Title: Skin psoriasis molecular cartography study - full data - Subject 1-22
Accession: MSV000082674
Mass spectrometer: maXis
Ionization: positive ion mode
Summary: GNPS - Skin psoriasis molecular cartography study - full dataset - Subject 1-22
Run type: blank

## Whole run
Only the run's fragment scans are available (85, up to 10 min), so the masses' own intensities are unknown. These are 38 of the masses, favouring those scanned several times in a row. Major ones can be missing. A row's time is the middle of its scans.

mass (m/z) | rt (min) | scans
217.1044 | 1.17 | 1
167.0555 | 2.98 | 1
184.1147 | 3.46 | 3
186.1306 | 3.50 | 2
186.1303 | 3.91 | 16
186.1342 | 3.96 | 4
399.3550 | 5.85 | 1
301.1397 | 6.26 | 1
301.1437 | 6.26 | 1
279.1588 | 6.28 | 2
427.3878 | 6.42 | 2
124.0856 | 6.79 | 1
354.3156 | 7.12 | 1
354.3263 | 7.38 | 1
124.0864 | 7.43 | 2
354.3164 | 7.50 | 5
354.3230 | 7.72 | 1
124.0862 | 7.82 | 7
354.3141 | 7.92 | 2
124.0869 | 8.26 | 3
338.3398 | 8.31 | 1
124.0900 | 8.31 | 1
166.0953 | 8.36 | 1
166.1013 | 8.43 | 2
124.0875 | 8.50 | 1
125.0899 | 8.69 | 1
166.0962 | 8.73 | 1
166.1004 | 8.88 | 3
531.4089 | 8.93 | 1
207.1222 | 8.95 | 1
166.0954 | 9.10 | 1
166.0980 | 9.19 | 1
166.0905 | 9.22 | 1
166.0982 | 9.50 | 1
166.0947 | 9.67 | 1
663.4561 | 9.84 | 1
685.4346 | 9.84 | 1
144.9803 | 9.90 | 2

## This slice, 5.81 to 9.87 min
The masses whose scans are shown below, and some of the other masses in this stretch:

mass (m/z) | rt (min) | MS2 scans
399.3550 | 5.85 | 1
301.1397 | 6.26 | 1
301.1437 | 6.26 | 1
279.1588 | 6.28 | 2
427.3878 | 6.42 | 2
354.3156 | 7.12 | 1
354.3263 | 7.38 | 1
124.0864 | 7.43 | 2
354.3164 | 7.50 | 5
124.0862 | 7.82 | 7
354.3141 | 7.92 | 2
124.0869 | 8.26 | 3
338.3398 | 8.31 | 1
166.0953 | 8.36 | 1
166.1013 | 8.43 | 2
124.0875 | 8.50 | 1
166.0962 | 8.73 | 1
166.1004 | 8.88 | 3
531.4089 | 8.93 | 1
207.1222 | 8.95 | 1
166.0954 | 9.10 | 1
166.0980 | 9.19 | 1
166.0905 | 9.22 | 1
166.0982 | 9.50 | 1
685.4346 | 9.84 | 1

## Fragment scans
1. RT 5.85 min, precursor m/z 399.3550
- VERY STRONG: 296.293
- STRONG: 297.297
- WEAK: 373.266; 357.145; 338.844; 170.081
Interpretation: [M+H]+ of C23H46N2O3; probably pendecamaine, CCCCCCCCCCCCCCCC(=O)NCCC[N+](C)(C)CC(=O)[O-] or a near isomer. Likely class: Carboxylic acids and derivatives.
Assigned peaks:
296.293: C19H38NO+

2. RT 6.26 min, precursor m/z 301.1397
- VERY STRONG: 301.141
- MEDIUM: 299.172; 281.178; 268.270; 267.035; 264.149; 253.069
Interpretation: Best ion formula, uncertain: C16H22NaO4+. This scan alone may not settle the call.

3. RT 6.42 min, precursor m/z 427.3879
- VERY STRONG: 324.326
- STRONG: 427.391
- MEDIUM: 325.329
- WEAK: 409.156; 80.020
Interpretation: Tentatively carboxymethyl-dimethyl-[3-(octadecanoylamino)propyl]azanium, CCCCCCCCCCCCCCCCCC(=O)NCCC[N+](C)(C)CC(=O)[O-] or a related isomer (C25H50N2O3, [M+H]+). This scan alone may not settle the call.
Assigned peaks:
324.326: C21H42NO+
427.391: C25H51N2O3+ (precursor)

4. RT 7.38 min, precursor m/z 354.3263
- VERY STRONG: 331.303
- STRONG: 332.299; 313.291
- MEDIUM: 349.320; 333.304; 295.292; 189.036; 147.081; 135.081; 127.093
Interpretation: Fragments with one fitting formula: 135.081 C9H11O+. No confident formula. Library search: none.

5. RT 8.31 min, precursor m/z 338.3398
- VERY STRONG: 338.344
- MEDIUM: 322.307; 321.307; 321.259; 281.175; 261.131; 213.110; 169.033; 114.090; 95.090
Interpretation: Ion formula C22H44NO+; adduct and structure open. This scan alone may not settle the call.

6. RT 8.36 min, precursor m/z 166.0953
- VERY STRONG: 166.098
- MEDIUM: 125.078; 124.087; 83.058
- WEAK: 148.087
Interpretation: C8H12N3O+; most likely C8H11N3O as [M+H]+. No structure assigned.
Assigned peaks:
124.087: C6H10N3+
148.087: C8H10N3+
166.098: C8H12N3O+ (precursor)
Chance of each structure for C8H11N3O [M+H]+:
CC(=O)Nc1ccc(C)c(N)n1 (in silico) 8%
CC(=O)Nc1cc(C)cc(N)n1 (in silico) 4%
CC(=O)Nc1nc(N)ccc1C (in silico) 3%
not listed 85%

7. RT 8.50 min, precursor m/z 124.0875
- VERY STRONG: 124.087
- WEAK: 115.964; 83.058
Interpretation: Best ion formula, uncertain: C6H10N3+. This scan alone may not settle the call.

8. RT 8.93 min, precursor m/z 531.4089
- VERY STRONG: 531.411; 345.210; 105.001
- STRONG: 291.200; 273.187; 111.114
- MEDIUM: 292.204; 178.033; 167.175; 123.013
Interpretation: [M+H]+ of C30H58O5S; probably CCCCCCCCCCCCOC(=O)CCSCCC(=O)OCCCCCCC(O)CCCCC or a near isomer.

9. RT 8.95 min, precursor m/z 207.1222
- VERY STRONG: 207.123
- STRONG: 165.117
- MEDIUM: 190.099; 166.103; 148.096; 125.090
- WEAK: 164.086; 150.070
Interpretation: Ion formula C10H15N4O+; adduct and structure open. This scan alone may not settle the call.

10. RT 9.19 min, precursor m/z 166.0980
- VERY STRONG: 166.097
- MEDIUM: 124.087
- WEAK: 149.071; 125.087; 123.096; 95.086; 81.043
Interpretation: Best ion formula, uncertain: C8H12N3O+. This scan alone may not settle the call.
Assigned peaks:
95.086: C7H11+
124.087: C6H10N3+
149.071: C8H9N2O+
166.097: C8H12N3O+ (precursor)

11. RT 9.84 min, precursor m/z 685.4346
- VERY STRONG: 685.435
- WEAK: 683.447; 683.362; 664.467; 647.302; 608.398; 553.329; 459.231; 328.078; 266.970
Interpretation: Best ion formula, uncertain: C42H63NaO4P+. Another ion of the same compound would help confirm this.

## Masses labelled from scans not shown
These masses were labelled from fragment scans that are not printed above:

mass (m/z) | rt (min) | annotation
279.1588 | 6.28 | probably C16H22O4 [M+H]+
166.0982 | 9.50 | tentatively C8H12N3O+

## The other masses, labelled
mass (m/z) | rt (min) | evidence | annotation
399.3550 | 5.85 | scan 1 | likely pendecamaine or an isomer, C23H46N2O3 [M+H]+, usually a lab contaminant
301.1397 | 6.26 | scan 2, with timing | probably [M+Na]+ of the molecule that gives 279.1588 (C16H22O4)
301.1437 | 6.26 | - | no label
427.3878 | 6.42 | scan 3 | tentatively carboxymethyl-dimethyl-[3-(octadecanoylamino)propyl]azanium or an isomer, C25H50N2O3 [M+H]+, usually a lab contaminant
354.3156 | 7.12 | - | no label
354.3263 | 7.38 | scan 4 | no label
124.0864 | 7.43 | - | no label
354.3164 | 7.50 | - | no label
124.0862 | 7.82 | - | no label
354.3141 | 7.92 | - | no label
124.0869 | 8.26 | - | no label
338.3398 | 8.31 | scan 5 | probably C22H44NO+
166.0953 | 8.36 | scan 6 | probably C8H11N3O [M+H]+
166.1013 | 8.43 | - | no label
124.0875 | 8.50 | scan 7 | tentatively C6H10N3+
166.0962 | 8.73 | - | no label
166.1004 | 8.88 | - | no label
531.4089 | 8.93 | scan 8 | likely CCCCCCCCCCCCOC(=O)CCSCCC(=O)OCCCCCCC(O)CCCCC or an isomer, C30H58O5S [M+H]+, usually a lab contaminant
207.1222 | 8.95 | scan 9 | probably C10H15N4O+
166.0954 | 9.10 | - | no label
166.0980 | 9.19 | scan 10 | tentatively C8H12N3O+
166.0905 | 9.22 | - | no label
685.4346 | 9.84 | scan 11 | tentatively C42H63NaO4P+

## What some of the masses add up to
- At 6.28 min, 2 masses probably come from one molecule, C16H22O4: 279.1588 [M+H]+ and 301.1397 [M+Na]+.